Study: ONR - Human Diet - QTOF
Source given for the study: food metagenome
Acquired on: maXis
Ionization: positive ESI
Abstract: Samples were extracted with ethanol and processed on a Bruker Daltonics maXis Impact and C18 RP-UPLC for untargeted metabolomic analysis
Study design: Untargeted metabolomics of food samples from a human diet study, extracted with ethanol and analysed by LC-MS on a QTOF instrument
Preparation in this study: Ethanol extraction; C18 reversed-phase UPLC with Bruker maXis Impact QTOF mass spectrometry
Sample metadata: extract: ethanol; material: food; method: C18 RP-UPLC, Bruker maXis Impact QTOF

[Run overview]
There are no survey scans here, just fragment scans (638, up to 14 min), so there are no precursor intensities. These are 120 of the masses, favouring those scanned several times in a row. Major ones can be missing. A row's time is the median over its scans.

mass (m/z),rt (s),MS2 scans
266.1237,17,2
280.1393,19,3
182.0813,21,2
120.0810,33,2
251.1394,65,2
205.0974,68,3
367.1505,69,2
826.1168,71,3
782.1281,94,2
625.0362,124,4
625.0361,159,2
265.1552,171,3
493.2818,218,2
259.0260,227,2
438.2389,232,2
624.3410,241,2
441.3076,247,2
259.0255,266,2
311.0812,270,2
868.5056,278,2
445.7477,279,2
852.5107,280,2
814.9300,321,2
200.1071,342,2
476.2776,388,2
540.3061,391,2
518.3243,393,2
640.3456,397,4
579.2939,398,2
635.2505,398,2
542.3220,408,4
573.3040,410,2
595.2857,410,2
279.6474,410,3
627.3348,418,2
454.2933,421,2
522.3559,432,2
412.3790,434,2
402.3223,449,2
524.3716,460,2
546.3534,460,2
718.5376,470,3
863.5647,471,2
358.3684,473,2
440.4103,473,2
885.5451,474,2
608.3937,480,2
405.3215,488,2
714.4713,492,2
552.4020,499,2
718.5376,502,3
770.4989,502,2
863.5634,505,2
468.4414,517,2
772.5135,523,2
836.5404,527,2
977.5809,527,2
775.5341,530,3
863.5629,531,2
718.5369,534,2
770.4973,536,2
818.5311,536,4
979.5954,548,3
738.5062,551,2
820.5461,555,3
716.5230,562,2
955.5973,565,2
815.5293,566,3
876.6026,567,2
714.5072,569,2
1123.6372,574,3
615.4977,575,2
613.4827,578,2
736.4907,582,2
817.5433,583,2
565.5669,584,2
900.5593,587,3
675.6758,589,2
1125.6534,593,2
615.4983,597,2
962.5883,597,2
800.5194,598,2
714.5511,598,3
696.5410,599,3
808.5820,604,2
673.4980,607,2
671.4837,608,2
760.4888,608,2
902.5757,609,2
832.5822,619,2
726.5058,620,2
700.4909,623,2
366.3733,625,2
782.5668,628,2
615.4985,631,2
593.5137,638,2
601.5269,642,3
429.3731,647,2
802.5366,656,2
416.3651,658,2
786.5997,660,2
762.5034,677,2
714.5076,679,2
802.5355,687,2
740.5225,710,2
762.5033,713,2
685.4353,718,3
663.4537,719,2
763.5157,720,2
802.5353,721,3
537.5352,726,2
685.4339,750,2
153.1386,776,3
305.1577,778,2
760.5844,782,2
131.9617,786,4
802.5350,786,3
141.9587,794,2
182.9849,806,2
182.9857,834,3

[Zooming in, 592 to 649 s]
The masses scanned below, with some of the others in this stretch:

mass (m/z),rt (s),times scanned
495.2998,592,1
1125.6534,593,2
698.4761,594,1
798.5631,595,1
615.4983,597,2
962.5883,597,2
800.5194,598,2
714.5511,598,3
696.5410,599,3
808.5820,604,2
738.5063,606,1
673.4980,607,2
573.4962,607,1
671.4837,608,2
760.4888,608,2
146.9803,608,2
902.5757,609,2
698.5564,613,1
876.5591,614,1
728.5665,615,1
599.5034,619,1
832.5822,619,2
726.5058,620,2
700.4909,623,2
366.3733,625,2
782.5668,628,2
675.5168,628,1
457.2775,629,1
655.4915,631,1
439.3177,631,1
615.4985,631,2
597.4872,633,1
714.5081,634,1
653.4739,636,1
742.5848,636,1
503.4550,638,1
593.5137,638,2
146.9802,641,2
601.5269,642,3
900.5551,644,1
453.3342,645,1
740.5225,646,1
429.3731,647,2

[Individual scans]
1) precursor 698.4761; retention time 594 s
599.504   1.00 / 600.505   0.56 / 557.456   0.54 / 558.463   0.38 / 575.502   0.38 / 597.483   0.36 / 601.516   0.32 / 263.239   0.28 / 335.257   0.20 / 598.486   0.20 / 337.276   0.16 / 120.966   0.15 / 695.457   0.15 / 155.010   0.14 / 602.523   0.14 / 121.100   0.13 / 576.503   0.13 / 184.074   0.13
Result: Composition C38H69NO8P+; not identified further.

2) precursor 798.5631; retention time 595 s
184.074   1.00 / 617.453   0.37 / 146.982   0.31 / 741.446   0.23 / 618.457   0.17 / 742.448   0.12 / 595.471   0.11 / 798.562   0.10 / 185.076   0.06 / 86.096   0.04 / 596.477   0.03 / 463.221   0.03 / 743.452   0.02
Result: Likely the lipid PC 36:4;O (C44H80NO9P, [M+H]+). This scan alone may not settle the call.
Peak formulas, by exact mass:
m/z 86.096 C5H12N+
m/z 184.074 C5H15NO4P+
m/z 595.471 C32H68O7P+
m/z 798.562 C44H81NO9P+ precursor

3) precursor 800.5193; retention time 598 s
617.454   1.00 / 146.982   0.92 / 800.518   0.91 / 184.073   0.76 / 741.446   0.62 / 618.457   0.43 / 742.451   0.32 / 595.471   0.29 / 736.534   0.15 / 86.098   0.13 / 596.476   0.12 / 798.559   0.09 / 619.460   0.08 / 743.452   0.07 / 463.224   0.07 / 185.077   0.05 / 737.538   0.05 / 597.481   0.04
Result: Composition C44H76NNaO8P+; not identified further.
Peak formulas, by exact mass:
m/z 86.098 C5H12N+
m/z 146.982 C2H5NaO4P+
m/z 463.224 C25H36O6P+
m/z 741.446 C41H67NaO8P+
m/z 800.518 C44H76NNaO8P+ precursor

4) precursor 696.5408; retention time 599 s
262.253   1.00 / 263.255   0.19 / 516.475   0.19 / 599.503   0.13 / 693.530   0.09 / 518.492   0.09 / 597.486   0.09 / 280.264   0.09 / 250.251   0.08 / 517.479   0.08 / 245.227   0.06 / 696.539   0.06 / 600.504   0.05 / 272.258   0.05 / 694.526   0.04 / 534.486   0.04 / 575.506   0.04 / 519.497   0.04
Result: A weak lead: HexCer 34:3;O2, C40H73NO8, [M+H]+.
Peak formulas, by exact mass:
m/z 245.227 C18H29+
m/z 262.253 C18H32N+
m/z 272.258 C16H34NO2+
m/z 280.264 C18H34NO+
m/z 518.492 C34H64NO2+
m/z 599.503 C39H67O4+
m/z 696.539 C40H74NO8+ precursor

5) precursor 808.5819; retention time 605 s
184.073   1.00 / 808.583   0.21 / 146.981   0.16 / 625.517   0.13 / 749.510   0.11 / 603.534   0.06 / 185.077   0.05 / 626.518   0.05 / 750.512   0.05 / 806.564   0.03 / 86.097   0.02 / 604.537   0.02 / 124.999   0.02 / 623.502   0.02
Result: Tentative composition C44H84NNaO8P+. Another ion of the same compound would help confirm this.
Peak formulas, by exact mass:
m/z 146.981 C2H5NaO4P+
m/z 749.510 C41H75NaO8P+
m/z 808.583 C44H84NNaO8P+ precursor

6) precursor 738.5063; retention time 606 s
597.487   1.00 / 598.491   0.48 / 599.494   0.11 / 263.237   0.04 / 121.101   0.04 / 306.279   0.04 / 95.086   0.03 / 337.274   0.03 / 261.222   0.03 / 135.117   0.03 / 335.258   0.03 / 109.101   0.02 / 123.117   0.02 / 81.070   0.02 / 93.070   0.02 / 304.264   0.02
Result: Level 3: PE 36:5 | C41H72NO8P | [M+H]+.
Peak formulas, by exact mass:
m/z 263.237 C18H31O+

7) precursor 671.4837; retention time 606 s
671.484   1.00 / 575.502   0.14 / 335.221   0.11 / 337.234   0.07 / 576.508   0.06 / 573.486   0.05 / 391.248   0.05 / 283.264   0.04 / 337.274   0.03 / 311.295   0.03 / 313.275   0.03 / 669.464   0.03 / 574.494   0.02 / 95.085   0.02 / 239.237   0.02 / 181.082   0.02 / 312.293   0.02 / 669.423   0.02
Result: Tentative composition C39H68NaO7+. This scan alone may not settle the call.

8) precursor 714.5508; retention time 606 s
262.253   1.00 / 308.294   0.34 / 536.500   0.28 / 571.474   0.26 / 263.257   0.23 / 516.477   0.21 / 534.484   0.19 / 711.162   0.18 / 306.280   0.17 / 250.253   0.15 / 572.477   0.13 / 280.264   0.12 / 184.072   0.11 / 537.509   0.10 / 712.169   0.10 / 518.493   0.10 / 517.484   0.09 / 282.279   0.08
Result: A weak lead: HexCer 34:2;O3, C40H75NO9, [M+H]+.
Peak formulas, by exact mass:
m/z 250.253 C17H32N+
m/z 262.253 C18H32N+
m/z 280.264 C18H34NO+
m/z 282.279 C18H36NO+
m/z 306.280 C20H36NO+
m/z 308.294 C20H38NO+
m/z 517.484 C31H65O5+
m/z 518.493 C34H64NO2+
m/z 571.474 C37H63O4+

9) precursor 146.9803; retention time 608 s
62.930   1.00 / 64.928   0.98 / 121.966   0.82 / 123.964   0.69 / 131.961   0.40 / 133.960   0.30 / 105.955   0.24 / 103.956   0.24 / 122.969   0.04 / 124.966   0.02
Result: Reads as inorganic or metal-containing ion.

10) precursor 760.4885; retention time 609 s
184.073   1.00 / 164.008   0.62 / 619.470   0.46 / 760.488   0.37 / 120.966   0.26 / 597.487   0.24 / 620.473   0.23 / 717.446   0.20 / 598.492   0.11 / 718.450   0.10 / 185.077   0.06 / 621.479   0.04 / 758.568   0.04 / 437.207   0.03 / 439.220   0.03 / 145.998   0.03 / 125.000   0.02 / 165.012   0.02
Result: Comes out with scan 6, and together they fit one molecule, C41H72NO8P, as [M+H]+ there and [M+Na]+ here. That would make the ion C41H72NNaO8P+.
Peak formulas, by exact mass:
m/z 164.008 C2H8NNaO4P+
m/z 619.470 C39H64NaO4+
m/z 717.446 C39H67NaO8P+
m/z 760.488 C41H72NNaO8P+ precursor

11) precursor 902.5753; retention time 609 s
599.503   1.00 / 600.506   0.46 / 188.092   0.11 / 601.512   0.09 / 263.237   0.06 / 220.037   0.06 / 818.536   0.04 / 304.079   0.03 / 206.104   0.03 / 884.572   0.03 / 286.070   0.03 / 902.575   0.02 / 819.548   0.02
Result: Likely formula C47H84NO13P ([M+H]+, ion C47H85NO13P+).
Peak formulas, by exact mass:
m/z 188.092 C8H14NO4+
m/z 220.037 C7H11NO5P+
m/z 263.237 C18H31O+
m/z 599.503 C39H67O4+
m/z 902.575 C47H85NO13P+ precursor
Chance of each structure for C47H84NO13P [M+H]+:
CCCCCC=CCC=CCCCCCCCC(=O)OCC(COP(=O)(O)OCCNCC1(O)OCC(O)C(O)C1O)OC(=O)CCCCCCCC=CCC=CCCCCC (in silico) (0.22)
none of these (0.78)

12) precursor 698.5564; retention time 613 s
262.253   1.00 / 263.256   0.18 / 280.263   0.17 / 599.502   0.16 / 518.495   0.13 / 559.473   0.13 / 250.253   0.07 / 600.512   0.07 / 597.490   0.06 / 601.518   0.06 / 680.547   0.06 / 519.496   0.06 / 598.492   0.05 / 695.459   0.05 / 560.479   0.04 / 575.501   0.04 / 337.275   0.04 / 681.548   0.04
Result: Likely formula C40H75NO8 ([M+H]+, ion C40H76NO8+). Class: Sphingolipids.
Peak formulas, by exact mass:
m/z 250.253 C17H32N+
m/z 262.253 C18H32N+
m/z 280.263 C18H34NO+
m/z 518.495 C34H64NO2+
m/z 680.547 C40H74NO7+

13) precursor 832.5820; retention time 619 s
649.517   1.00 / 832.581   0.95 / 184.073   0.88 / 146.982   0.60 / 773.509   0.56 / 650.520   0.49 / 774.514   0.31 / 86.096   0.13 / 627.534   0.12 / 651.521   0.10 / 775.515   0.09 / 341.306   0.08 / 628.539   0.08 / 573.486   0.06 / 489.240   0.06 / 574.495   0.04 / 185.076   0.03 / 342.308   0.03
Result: Tentative composition C46H84NNaO8P+.
Peak formulas, by exact mass:
m/z 86.096 C5H12N+
m/z 146.982 C2H5NaO4P+
m/z 341.306 C21H41O3+
m/z 489.240 C25H39NaO6P+
m/z 573.486 C35H66NaO4+
m/z 773.509 C43H75NaO8P+

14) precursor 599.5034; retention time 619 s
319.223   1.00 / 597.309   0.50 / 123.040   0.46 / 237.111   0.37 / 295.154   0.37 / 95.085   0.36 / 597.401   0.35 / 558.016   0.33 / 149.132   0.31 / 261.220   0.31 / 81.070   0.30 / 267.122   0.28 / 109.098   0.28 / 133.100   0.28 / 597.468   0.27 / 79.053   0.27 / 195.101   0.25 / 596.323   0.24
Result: Tentative composition C39H67O4+. This scan alone may not settle the call.

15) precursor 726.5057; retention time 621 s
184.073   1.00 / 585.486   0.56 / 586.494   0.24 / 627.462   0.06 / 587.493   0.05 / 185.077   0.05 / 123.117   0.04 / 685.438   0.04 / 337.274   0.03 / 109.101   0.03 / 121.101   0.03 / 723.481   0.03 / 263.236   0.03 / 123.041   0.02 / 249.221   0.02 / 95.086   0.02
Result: Composition C40H73NO8P+; not identified further.
Peak formulas, by exact mass:
m/z 123.117 C9H15+
m/z 184.073 C5H15NO4P+

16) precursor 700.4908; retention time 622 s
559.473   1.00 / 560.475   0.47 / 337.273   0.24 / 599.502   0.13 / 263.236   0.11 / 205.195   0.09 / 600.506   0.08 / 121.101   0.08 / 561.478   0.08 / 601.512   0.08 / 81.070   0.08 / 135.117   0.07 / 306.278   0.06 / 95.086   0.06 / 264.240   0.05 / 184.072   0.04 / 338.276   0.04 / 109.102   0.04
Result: PE 33:3, C38H70NO8P, [M+H]+; phosphatidylethanolamine by its class-specific fragments.
Peak formulas, by exact mass:
m/z 81.070 C6H9+
m/z 95.086 C7H11+
m/z 121.101 C9H13+
m/z 135.117 C10H15+
m/z 205.195 C15H25+
m/z 337.273 C21H37O3+
m/z 559.473 C36H63O4+

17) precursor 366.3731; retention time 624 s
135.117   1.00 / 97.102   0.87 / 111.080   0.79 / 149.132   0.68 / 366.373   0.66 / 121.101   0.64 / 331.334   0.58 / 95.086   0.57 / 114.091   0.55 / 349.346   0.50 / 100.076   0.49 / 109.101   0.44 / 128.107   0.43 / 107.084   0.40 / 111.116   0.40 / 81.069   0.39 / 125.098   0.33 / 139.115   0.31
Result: A weak lead: FA 24:1 amide, C24H47NO, [M+H]+.
Peak formulas, by exact mass:
m/z 81.069 C6H9+
m/z 95.086 C7H11+
m/z 100.076 C5H10NO+
m/z 109.101 C8H13+
m/z 111.080 C7H11O+
m/z 111.116 C8H15+
m/z 114.091 C6H12NO+
m/z 121.101 C9H13+
m/z 128.107 C7H14NO+
m/z 135.117 C10H15+
m/z 149.132 C11H17+
m/z 366.373 C24H48NO+ precursor

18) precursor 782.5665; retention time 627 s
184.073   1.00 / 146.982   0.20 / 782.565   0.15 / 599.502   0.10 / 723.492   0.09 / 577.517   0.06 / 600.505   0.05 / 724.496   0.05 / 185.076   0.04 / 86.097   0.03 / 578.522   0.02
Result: Composition C42H82NNaO8P+; not identified further.
Peak formulas, by exact mass:
m/z 146.982 C2H5NaO4P+
m/z 577.517 C35H70NaO4+
m/z 599.502 C37H68NaO4+
m/z 782.565 C42H82NNaO8P+ precursor

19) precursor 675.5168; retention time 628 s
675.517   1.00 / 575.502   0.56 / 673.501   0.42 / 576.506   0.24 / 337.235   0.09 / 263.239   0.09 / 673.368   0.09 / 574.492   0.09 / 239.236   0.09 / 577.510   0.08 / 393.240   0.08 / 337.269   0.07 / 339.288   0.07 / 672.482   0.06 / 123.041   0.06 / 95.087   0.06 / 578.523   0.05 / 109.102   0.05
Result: Tentative composition C39H72NaO7+. This scan alone may not settle the call.

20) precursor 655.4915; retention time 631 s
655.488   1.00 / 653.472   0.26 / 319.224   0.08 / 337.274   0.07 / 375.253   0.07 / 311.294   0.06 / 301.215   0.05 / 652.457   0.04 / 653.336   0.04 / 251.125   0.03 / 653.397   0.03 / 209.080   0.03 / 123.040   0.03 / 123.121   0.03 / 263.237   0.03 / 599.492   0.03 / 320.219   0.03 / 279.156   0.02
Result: Tentative composition C39H68NaO6+. This scan alone may not settle the call.

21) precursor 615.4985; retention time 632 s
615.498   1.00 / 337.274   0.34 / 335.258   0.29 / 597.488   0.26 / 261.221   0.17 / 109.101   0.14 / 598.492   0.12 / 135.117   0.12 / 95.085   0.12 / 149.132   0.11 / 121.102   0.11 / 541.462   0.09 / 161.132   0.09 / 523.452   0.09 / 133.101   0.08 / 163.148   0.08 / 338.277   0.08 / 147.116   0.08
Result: Composition C39H67O5+; not identified further. Class: Glycerolipids.
Peak formulas, by exact mass:
m/z 95.085 C7H11+
m/z 109.101 C8H13+
m/z 121.102 C9H13+
m/z 133.101 C10H13+
m/z 135.117 C10H15+
m/z 147.116 C11H15+
m/z 149.132 C11H17+
m/z 161.132 C12H17+
m/z 163.148 C12H19+
m/z 261.221 C18H29O+
m/z 335.258 C21H35O3+
m/z 337.274 C21H37O3+
m/z 523.452 C36H59O2+
m/z 541.462 C36H61O3+
m/z 597.488 C39H65O4+
m/z 615.498 C39H67O5+ precursor

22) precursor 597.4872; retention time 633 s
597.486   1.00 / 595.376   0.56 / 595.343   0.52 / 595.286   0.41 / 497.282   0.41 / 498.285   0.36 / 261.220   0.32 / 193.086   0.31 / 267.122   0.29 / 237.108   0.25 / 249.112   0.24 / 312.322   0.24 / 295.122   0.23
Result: Tentative composition C37H66NaO4+. Another ion of the same compound would help confirm this. Some main peaks are unassigned, so the spectrum may be mixed.

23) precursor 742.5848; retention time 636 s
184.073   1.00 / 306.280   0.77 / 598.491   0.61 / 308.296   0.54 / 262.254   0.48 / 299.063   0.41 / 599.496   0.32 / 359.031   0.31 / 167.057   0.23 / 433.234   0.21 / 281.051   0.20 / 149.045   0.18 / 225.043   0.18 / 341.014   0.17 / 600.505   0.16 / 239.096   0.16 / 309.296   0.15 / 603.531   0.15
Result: Fragments with one fitting formula: 149.045 C5H9O5+.

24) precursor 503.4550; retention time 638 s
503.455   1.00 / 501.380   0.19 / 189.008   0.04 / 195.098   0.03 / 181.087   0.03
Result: Composition C30H60N2NaO2+; not identified further. Another ion of the same compound would help confirm this.

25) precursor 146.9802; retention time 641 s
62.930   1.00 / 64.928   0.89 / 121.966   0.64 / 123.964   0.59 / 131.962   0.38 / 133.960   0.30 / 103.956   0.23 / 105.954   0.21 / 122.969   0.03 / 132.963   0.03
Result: Reads as inorganic or metal-containing ion.

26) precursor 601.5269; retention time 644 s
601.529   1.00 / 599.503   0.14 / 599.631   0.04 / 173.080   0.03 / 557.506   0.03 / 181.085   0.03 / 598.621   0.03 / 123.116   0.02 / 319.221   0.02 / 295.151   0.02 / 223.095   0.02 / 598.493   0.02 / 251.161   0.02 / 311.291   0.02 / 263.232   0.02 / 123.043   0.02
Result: Reads as inorganic or metal-containing ion. This scan alone may not settle the call.

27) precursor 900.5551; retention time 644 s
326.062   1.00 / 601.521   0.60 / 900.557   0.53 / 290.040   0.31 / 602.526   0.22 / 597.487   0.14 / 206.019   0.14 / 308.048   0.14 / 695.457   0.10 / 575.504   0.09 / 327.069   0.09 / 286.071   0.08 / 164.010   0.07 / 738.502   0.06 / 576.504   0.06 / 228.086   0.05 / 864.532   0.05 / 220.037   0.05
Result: [M+Na]+ of C45H84NO13P; a weak lead is CCCCCC=CCC=CCCCCCCCC(=O)OC(COC(=O)CCCCCCCCCCCCCCC)COP(=O)(O)OCCNCC1(O)OCC(O)C(O)C1O or something close to it.
Peak formulas, by exact mass:
m/z 206.019 C4H10NNaO5P+
m/z 286.071 C15H12NO5+
m/z 290.040 C8H14NNaO7P+
m/z 326.062 C8H18NNaO9P+
m/z 575.504 C37H67O4+
m/z 601.521 C39H69O4+
m/z 900.557 C45H84NNaO13P+ precursor

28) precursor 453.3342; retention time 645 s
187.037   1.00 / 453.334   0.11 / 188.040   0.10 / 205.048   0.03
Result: Tentative composition C28H46NaO3+.
Peak formulas, by exact mass:
m/z 187.037 C9H8NaO3+
m/z 453.334 C28H46NaO3+ precursor
Chance of each structure for C28H46O3 [M+Na]+:
Cc1c(O)cc2c(c1C=O)OC(C)(CCCC(C)CCCC(C)CCCC(C)C)CC2 (0.11)
Cc1cc(O)c(C=O)c2c1OC(C)(CCCC(C)CCCC(C)CCCC(C)C)CC2 (0.10)
CC(=O)c1c(O)ccc2c1OC(C)(CCCC(C)CCCC(C)CCCC(C)C)CC2 (0.06)
CC(=O)c1cc2c(cc1O)OC(C)(CCCC(C)CCCC(C)CCCC(C)C)CC2 (0.04)
none of these (0.69)

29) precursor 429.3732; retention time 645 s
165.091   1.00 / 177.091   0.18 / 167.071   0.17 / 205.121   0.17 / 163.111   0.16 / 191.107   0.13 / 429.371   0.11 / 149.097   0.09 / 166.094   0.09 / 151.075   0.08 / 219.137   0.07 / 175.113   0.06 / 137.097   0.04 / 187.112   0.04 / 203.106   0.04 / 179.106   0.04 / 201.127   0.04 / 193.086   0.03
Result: Tentative composition C29H49O2+.
Peak formulas, by exact mass:
m/z 137.097 C9H13O+
m/z 149.097 C10H13O+
m/z 151.075 C9H11O2+
m/z 163.111 C11H15O+
m/z 165.091 C10H13O2+
m/z 175.113 C12H15O+
m/z 177.091 C11H13O2+
m/z 187.112 C13H15O+
m/z 191.107 C12H15O2+
m/z 429.371 C29H49O2+ precursor

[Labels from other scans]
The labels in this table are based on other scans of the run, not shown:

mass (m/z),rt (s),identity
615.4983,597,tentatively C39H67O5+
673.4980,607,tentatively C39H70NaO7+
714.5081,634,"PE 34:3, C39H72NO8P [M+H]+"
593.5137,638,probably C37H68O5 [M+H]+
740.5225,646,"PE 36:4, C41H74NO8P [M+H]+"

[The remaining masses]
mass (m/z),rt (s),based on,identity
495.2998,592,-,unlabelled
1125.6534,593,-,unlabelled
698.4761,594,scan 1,probably C38H69NO8P+
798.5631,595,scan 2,"likely PC 36:4;O, C44H80NO9P [M+H]+"
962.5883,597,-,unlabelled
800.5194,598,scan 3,C44H76NNaO8P+
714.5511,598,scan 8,"tentatively HexCer 34:2;O3, C40H75NO9 [M+H]+"
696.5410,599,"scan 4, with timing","tentatively HexCer 34:3;O2, C40H73NO8 [M+H]+, though it may just be [M+H-H2O]+ of the molecule that gives 714.5511 (tentatively HexCer 34:2;O3)"
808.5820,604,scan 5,tentatively C44H84NNaO8P+
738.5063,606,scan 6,"PE 36:5, C41H72NO8P [M+H]+"
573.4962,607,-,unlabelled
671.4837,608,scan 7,tentatively C39H68NaO7+
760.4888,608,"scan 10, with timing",probably [M+Na]+ of the molecule that gives 738.5063 (PE 36:5)
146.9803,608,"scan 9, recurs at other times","probably an inorganic or metal-containing ion (perhaps background, or a peak's tail)"
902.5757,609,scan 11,probably C47H84NO13P [M+H]+
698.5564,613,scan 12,probably C40H75NO8 [M+H]+
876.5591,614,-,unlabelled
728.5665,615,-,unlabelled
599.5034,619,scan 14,tentatively C39H67O4+
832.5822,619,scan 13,tentatively C46H84NNaO8P+
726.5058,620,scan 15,C40H73NO8P+
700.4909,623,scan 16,"PE 33:3, C38H70NO8P [M+H]+"
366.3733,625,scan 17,"tentatively FA 24:1 amide, C24H47NO [M+H]+, usually a lab contaminant"
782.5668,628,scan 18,C42H82NNaO8P+
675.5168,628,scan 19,tentatively C39H72NaO7+
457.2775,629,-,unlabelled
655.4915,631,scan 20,tentatively C39H68NaO6+
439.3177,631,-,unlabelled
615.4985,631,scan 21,C39H67O5+
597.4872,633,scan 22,tentatively C37H66NaO4+ (the spectrum may be mixed)
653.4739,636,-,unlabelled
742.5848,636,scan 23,unlabelled
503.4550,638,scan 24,probably C30H60N2NaO2+
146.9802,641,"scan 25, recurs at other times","probably an inorganic or metal-containing ion (perhaps background, or a peak's tail)"
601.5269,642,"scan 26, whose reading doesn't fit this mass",unlabelled
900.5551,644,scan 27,"tentatively CCCCCC=CCC=CCCCCCCCC(=O)OC(COC(=O)CCCCCCCCCCCCCCC)COP(=O)(O)OCCNCC1(O)OCC(O)C(O)C1O or an isomer, C45H84NO13P [M+Na]+"
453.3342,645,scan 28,tentatively C28H46NaO3+
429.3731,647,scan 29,tentatively C29H49O2+

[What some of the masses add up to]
- At 606 s, 2 masses probably come from one molecule, PE 36:5 (C41H72NO8P): 738.5063 [M+H]+ and 760.4888 [M+Na]+.